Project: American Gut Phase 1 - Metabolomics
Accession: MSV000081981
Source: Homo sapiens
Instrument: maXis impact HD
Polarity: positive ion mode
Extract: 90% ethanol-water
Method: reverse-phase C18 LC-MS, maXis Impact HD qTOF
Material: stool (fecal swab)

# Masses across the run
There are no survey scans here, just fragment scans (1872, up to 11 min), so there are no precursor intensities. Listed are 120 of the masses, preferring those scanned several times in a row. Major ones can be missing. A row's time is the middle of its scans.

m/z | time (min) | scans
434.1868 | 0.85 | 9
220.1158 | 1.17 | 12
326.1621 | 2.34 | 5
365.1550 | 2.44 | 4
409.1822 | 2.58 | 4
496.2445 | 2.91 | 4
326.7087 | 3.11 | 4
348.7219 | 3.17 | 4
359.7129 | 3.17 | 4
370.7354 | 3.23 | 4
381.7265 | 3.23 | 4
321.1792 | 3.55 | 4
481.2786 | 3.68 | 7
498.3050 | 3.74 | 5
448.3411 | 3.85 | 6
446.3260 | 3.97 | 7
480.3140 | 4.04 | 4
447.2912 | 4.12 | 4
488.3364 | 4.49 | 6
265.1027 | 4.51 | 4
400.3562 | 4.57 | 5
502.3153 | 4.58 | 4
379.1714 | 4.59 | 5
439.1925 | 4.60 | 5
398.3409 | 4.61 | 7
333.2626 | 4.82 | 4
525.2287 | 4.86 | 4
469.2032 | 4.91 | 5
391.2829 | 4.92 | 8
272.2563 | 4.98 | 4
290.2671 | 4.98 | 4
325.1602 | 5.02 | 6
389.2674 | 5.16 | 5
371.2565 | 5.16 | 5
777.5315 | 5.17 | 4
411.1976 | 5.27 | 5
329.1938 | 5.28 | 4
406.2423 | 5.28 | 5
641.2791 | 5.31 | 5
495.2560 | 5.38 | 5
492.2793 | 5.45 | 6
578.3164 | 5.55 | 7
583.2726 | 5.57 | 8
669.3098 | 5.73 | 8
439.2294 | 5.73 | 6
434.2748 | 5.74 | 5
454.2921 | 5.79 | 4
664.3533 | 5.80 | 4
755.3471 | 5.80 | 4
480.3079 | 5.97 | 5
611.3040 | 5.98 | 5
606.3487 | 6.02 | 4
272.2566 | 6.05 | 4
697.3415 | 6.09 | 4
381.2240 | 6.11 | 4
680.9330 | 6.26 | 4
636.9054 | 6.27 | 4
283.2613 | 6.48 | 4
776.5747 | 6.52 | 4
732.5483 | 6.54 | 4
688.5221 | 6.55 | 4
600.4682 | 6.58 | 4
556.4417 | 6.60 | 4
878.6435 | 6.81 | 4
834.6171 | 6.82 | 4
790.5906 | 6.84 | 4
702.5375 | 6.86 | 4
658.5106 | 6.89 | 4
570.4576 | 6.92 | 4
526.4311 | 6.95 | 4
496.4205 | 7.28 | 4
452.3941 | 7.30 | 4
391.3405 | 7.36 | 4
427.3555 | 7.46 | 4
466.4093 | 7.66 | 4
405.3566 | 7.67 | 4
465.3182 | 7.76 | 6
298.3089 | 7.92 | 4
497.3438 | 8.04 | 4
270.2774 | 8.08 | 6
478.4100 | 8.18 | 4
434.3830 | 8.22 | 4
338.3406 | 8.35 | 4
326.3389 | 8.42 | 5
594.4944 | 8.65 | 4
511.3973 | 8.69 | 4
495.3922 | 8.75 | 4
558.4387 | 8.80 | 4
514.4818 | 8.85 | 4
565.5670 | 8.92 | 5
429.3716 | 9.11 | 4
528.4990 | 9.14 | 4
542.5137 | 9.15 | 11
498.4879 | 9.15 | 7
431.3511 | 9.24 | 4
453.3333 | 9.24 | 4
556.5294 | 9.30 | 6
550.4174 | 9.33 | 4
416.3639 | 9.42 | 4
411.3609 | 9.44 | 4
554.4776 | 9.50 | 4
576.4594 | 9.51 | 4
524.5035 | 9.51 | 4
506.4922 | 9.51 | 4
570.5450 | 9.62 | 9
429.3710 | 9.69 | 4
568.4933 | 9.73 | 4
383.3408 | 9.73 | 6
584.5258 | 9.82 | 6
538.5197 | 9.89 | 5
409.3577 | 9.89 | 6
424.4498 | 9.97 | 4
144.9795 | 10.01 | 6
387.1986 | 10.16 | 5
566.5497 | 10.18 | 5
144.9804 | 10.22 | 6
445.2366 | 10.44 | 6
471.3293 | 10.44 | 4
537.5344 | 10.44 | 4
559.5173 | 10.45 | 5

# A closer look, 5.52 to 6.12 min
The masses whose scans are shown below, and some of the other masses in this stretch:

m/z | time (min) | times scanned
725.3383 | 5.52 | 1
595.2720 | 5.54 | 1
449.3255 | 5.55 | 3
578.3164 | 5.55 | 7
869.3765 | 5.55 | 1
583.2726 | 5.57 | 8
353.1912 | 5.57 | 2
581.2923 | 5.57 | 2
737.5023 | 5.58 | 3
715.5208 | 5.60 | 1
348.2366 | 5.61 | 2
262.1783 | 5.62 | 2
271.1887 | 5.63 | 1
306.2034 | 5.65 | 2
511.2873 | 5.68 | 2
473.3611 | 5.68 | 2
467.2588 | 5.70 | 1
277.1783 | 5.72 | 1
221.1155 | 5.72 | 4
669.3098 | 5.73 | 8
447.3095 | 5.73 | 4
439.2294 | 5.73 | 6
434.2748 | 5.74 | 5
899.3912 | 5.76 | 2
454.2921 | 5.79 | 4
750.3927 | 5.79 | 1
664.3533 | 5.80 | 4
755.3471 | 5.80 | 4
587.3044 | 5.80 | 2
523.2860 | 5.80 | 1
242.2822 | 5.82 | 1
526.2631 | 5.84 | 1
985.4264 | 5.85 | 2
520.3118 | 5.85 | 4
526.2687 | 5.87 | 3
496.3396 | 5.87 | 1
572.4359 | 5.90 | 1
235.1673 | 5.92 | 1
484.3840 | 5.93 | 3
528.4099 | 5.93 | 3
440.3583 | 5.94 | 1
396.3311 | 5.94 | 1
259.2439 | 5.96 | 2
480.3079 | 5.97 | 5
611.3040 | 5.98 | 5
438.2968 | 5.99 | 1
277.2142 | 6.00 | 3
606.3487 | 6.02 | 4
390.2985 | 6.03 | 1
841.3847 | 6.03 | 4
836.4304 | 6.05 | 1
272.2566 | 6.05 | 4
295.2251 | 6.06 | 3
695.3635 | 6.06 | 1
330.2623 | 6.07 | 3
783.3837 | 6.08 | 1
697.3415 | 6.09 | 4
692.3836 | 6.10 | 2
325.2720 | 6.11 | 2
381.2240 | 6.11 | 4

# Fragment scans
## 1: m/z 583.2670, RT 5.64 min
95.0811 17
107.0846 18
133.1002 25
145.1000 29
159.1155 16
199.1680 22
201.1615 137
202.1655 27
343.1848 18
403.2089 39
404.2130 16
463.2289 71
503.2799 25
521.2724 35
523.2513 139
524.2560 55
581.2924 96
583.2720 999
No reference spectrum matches. Formula: undetermined. By mass alone: 133.1002 C10H13+, 107.0846 C8H11+.

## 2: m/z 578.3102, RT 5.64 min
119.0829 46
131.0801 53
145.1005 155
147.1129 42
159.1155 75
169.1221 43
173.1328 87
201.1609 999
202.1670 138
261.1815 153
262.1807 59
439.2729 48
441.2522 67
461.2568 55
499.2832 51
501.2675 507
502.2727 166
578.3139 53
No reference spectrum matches. Formula: undetermined. By mass alone: 173.1328 C13H17+, 145.1005 C11H13+.

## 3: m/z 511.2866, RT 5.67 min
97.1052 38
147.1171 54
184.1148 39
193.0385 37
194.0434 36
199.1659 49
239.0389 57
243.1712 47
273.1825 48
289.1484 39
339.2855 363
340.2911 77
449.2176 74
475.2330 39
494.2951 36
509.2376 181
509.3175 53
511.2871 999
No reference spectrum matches. Formula: undetermined. By mass alone: 147.1171 C11H15+.

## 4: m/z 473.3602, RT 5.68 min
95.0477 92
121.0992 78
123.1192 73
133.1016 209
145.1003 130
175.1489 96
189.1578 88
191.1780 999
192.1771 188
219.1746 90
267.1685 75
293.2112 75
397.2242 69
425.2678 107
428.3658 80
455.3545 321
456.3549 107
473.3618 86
Composition C30H49O4+; not identified further. A better scan would help confirm this. Estimated probability 0.97.
Candidates for C30H48O4 [M+H]+, with the chance of each: Pomolic acid, CC1CCC2(C(=O)O)CCC3(C)C(=CCC4C5(C)CCC(O)C(C)(C)C5CCC43C)C2C1(C)O (23%); CC1(C(=O)O)CCC2(C)CCC3(C)C(=CC(O)C4C5(C)CCC(O)C(C)(C)C5CCC43C)C2C1 (16%); Maslinic acid, CC1(C)CCC2(C(=O)O)CCC3(C)C(=CCC4C5(C)CC(O)C(O)C(C)(C)C5CCC43C)C2C1 (12%); Triptotriterpenic acid A, CC1(C(=O)O)CC(O)C2(C)CCC3(C)C(=CCC4C5(C)CCC(O)C(C)(C)C5CCC43C)C2C1 (9%); something else (40%)

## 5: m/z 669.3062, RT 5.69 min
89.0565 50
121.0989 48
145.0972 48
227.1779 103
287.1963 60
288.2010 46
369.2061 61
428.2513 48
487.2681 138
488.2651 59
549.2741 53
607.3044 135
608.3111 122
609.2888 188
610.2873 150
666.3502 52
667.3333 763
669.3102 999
Ion formula probably C31H50NaO14+. A better scan would help confirm this.

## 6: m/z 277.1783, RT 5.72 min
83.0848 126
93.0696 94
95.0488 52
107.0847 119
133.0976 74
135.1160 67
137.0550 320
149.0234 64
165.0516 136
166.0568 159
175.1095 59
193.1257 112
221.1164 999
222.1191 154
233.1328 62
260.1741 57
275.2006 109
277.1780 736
Ion formula probably C17H25O3+. A better scan would help confirm this. Estimated probability 0.68.

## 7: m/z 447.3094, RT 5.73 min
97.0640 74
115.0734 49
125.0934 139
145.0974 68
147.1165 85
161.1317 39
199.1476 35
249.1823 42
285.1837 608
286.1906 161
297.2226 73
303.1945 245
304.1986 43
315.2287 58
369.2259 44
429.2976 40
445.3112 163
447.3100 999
Assigned ions: 303.1945 C19H27O3+, 285.1837 C19H25O2+. C27H43O5+; most likely C27H42O5 as [M+H]+. No structure assigned. Estimated probability 0.81.
Candidates, with the chance of each: CC1CCC2(OC1)OC1CC3C4C(O)C=C5CC(O)CCC5(C)C4C(O)CC3(C)C1C2C as [M+H]+ (9%); Alliogenin, CC1CCC2(OC1)OC1CC3C4CC(O)C5(O)CC(O)C(O)CC5(C)C4CCC3(C)C1C2C as [M+H-H2O]+ (8%); CC1=C(C2CCC3CC(O)CCC3(C)C2CC(=O)O)CC2OC3(CCC(C)CO3)C(C)C12 as [M+H]+ (7%); CC1CCC2(OC1)OC1CC3C4CC(O)C5C(=O)C(O)CCC5(C)C4CCC3(C)C1C2C as [M+H]+ (4%); something else (72%)

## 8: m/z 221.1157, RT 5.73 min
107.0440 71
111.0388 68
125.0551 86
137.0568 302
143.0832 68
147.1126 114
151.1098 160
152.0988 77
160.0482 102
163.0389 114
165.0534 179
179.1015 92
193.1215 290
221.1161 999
Ion formula probably C13H17O3+. A better scan would help confirm this.

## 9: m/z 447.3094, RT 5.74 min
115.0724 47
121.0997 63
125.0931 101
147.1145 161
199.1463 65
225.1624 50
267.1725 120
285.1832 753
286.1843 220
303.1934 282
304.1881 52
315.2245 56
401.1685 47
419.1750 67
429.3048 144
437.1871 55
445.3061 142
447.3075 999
Fragment formulas: 303.1934 C19H27O3+, 285.1832 C19H25O2+, 225.1624 C17H21+. C27H43O5+; most likely C27H42O5 as [M+H]+. No structure assigned. Estimated probability 0.81.
Candidates, with the chance of each: CC1=C(C2CCC3CC(O)CCC3(C)C2CC(=O)O)CC2OC3(CCC(C)CO3)C(C)C12 as [M+H]+ (9%); Alliogenin, CC1CCC2(OC1)OC1CC3C4CC(O)C5(O)CC(O)C(O)CC5(C)C4CCC3(C)C1C2C as [M+H-H2O]+ (8%); CC1CCC2(OC1)OC1CC3C4C(O)C=C5CC(O)CCC5(C)C4C(O)CC3(C)C1C2C as [M+H]+ (5%); 2alpha,5alpha-epoxy-(25r)-spirostan-3beta,6beta-diol, CC1CCC2(OC1)OC1CC3C4CC(O)C56CC(O)C(CC5(C)C4CCC3(C)C1C2C)O6 as [M+H]+ (4%); CC1CCC2(OC1)OC1CC3C4CC(O)C5C(=O)C(O)CCC5(C)C4CCC3(C)C1C2C as [M+H]+ (3%); something else (71%)

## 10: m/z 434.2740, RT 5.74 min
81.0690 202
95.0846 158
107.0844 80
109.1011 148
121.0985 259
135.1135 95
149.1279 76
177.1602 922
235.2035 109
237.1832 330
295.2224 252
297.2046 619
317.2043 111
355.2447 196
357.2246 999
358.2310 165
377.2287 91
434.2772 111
Composition C21H40NO8+; not identified further. A better scan would help confirm this. Estimated probability 0.94.

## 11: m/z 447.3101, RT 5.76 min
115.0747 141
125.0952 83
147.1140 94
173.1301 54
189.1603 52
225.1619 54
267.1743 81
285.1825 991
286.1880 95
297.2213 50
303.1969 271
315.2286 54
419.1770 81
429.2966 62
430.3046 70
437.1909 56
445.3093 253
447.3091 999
Peaks explained: 125.0952 C8H13O+, 115.0747 C6H11O2+. Composition C27H43O5+; not identified further.

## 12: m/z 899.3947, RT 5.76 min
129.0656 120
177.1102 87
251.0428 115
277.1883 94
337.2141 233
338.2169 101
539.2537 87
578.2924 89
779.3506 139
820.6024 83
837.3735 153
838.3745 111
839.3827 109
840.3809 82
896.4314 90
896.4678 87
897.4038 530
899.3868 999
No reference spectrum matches. Formula: undetermined. By mass alone: 129.0656 C5H9N2O2+.

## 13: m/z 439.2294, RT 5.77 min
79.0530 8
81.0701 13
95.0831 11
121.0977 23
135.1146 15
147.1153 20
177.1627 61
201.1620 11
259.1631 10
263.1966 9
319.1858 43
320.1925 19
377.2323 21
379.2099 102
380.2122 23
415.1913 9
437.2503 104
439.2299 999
Assigned product ions: 319.1858 C17H28NaO4+, 263.1966 C15H28NaO2+, 177.1627 C13H21+, 81.0701 C6H9+. C21H36NaO8+; most likely C21H36O8 as [M+Na]+. No structure assigned. Estimated probability 0.95.

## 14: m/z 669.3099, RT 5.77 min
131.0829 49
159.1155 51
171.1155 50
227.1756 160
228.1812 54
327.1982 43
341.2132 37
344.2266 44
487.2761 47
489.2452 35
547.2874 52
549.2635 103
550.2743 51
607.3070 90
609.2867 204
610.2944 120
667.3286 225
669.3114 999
Assigned ions: 607.3070 C30H48NaO11+, 549.2635 C27H42NaO10+, 489.2452 C25H38NaO8+, 487.2761 C21H43O12+, 171.1155 C13H15+, 159.1155 C12H15+. Ion formula probably C31H50NaO14+. Estimated probability 0.71.

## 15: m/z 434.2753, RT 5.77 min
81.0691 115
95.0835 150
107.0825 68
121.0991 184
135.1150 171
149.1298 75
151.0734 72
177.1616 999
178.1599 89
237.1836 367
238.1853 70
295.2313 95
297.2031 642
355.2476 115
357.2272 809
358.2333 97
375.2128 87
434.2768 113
Elutes with scan 13, and the two masses fit one molecule, C21H36O8, as [M+Na]+ there and [M+NH4]+ here. That would make the ion C21H40NO8+.

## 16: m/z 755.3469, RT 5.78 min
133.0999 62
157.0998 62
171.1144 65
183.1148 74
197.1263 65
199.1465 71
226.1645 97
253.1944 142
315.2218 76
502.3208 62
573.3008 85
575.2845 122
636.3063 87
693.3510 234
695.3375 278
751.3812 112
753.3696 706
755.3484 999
Ion formula probably C35H56NaO16+. Another ion of the same compound would help confirm this.

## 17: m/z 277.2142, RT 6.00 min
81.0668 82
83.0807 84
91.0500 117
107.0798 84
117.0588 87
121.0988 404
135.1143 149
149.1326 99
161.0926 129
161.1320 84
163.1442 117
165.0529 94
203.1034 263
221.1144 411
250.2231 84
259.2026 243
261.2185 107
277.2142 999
Composition C18H29O2+; not identified further. A better scan would help confirm this. Some main peaks are unassigned, so the spectrum may be mixed.

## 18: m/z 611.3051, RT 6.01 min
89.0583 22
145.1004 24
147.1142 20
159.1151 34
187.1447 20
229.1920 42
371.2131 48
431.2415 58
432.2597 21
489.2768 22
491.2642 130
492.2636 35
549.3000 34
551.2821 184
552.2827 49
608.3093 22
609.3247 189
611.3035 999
Ion formula probably C29H48NaO12+. A better scan would help confirm this. Estimated probability 0.82.

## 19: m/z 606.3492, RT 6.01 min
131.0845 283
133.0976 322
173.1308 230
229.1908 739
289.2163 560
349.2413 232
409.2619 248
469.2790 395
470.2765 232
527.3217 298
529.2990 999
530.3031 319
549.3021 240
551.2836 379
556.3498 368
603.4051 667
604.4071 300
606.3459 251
Ion formula probably C29H52NO12+. A better scan would help confirm this.

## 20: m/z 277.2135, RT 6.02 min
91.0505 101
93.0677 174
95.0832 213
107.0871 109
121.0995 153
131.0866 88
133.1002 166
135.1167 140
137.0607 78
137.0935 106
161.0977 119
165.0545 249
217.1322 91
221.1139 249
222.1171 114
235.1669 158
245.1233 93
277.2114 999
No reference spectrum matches. Formula: undetermined. Precursor loses C3H6 to 235.1669. By mass alone: 133.1002 C10H13+.

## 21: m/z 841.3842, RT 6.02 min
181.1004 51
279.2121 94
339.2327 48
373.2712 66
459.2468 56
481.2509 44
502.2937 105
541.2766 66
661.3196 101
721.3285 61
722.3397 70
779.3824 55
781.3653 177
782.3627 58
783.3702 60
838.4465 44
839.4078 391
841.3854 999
Ion formula probably C39H62NaO18+. Another ion of the same compound would help confirm this. Estimated probability 0.73.

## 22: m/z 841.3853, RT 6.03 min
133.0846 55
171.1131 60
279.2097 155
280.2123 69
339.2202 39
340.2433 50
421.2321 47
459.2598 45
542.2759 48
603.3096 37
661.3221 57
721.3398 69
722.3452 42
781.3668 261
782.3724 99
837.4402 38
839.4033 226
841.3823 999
Fragment formulas: 339.2202 C12H28N8NaO2+, 279.2097 C21H27+. Ion formula probably C41H54N8NaO10+. Estimated probability 0.60.

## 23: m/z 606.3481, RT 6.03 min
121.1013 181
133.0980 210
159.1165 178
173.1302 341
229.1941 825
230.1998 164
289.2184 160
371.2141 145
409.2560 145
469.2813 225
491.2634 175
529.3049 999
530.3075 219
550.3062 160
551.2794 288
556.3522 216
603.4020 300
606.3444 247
Ion formula probably C29H52NO12+. A better scan would help confirm this. Estimated probability 0.81.

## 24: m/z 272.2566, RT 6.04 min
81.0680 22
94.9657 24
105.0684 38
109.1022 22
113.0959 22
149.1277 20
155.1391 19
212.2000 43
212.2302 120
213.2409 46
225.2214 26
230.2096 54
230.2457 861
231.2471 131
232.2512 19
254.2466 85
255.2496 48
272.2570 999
Composition C16H34NO2+; not identified further. A better scan would help confirm this.

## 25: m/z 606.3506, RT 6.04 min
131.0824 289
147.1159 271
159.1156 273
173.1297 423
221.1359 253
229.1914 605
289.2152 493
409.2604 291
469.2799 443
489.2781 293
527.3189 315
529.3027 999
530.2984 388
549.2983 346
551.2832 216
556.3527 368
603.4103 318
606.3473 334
Ion formula probably C29H52NO12+. A better scan would help confirm this.

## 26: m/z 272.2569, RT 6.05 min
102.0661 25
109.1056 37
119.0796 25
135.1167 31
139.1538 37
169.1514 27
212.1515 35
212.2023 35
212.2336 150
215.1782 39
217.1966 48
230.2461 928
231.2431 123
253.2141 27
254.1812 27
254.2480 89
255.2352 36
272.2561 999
Composition C16H34NO2+; not identified further. A better scan would help confirm this. Estimated probability 0.97.
Candidates for C16H33NO2 [M+H]+, with the chance of each: N-dodecyl-N-(2-hydroxyethyl)acetamide, CCCCCCCCCCCCN(CCO)C(C)=O (25%); something else (75%)

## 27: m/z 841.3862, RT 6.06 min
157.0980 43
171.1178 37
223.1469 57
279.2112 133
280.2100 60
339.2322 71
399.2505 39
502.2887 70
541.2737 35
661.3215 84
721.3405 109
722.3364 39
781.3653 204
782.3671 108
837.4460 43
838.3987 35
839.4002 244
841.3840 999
Ion formula probably C39H62NaO18+. Another ion of the same compound would help confirm this. Estimated probability 0.55.

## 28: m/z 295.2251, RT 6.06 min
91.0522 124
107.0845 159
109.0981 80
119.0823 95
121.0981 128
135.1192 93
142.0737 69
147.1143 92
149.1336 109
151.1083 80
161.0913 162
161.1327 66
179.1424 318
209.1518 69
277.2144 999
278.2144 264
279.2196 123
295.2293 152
Fragment formulas: 277.2144 C18H29O2+, 179.1424 C12H19O+. Ion formula probably C18H31O3+. Estimated probability 0.82.

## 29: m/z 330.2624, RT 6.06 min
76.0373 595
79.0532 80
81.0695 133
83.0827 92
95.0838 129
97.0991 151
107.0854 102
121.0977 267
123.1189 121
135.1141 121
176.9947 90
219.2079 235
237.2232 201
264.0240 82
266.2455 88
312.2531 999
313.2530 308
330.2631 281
Ion formula probably C18H36NO4+. A better scan would help confirm this. Some main peaks are unassigned, so the spectrum may be mixed.

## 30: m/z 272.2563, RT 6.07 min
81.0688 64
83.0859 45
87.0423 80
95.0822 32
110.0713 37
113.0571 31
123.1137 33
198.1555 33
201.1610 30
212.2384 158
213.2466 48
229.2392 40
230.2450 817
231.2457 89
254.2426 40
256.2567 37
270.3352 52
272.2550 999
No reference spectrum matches. Formula: undetermined. Precursor loses C2H2O to 230.2450.

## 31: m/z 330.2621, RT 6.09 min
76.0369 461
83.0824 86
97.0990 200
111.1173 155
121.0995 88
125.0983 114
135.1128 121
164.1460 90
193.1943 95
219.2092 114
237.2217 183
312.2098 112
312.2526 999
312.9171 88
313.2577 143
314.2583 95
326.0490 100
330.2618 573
Fragments: 312.2526 C18H34NO3+, 237.2217 C16H29O+, 219.2092 C16H27+, 193.1943 C14H25+, 111.1173 C8H15+. Tentatively 3-hydroxyhexadecanoyl glycine, CCCCCCCCCCCCCC(O)CC(=O)NCC(=O)O or a related isomer (C18H35NO4, [M+H]+). Estimated probability 0.58.
Candidates for C18H35NO4 [M+H]+, with the chance of each: 3-hydroxyhexadecanoyl glycine, CCCCCCCCCCCCCC(O)CC(=O)NCC(=O)O (20%); something else (80%)

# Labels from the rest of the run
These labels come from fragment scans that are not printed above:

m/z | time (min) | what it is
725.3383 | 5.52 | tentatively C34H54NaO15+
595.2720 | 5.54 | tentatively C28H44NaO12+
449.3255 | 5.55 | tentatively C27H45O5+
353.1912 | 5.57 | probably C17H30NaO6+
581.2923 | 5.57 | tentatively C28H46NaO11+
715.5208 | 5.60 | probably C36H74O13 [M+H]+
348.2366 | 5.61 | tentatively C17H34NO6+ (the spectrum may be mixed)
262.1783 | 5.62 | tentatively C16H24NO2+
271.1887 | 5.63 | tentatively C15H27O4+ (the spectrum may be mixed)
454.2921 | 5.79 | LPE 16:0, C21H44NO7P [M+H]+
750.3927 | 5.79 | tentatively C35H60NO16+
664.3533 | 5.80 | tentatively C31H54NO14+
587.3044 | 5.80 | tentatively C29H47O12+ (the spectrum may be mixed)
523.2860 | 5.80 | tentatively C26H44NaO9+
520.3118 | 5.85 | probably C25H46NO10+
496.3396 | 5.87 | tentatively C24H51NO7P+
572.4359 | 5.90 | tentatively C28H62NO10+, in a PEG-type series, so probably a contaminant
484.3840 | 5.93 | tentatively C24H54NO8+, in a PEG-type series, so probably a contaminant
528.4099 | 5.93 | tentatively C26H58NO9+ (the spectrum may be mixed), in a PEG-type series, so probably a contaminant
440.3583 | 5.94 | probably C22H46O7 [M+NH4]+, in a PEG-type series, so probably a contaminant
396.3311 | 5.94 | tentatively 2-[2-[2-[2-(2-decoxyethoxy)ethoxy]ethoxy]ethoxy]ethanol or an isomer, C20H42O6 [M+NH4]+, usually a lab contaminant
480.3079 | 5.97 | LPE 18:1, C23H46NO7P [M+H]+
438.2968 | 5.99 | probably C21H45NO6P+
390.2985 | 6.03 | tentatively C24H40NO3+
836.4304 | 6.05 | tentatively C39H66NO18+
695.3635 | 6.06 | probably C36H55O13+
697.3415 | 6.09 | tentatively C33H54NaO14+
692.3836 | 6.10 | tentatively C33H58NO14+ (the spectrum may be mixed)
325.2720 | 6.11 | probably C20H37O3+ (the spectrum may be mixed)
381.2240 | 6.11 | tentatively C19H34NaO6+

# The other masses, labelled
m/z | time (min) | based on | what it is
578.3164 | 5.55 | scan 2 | unknown
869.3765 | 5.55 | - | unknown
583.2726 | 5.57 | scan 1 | unknown
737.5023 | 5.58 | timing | probably [M+Na]+ of the molecule that gives 715.5208 (C36H74O13)
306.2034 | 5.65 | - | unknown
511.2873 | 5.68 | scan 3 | unknown
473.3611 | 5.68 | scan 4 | probably C30H49O4+
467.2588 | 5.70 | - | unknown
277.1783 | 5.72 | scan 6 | tentatively C17H25O3+
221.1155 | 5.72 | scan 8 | tentatively C13H17O3+
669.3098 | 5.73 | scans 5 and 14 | tentatively C31H50NaO14+
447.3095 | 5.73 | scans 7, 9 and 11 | probably C27H42O5 [M+H]+
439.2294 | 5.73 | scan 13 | probably C21H36O8 [M+Na]+
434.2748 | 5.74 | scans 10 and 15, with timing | probably [M+NH4]+ of the molecule that gives 439.2294 (C21H36O8)
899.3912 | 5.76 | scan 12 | unknown
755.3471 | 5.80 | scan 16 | tentatively C35H56NaO16+
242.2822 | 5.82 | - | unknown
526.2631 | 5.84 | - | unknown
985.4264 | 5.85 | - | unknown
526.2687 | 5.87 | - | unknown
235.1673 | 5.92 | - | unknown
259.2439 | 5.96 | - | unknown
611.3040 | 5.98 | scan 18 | tentatively C29H48NaO12+
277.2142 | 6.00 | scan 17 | probably C18H29O2+ (the spectrum may be mixed)
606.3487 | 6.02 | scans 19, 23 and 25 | tentatively C29H52NO12+
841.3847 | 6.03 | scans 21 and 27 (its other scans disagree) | tentatively C39H62NaO18+
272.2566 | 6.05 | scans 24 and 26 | probably C16H34NO2+
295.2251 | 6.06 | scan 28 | tentatively C18H31O3+
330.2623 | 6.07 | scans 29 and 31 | tentatively 3-hydroxyhexadecanoyl glycine or an isomer, C18H35NO4 [M+H]+
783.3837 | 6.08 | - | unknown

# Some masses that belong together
- At 5.60 min, 2 masses probably come from one molecule, C36H74O13: 715.5208 [M+H]+ and 737.5023 [M+Na]+.
- At 5.73 min, 2 masses probably come from one molecule, C21H36O8: 439.2294 [M+Na]+ and 434.2748 [M+NH4]+.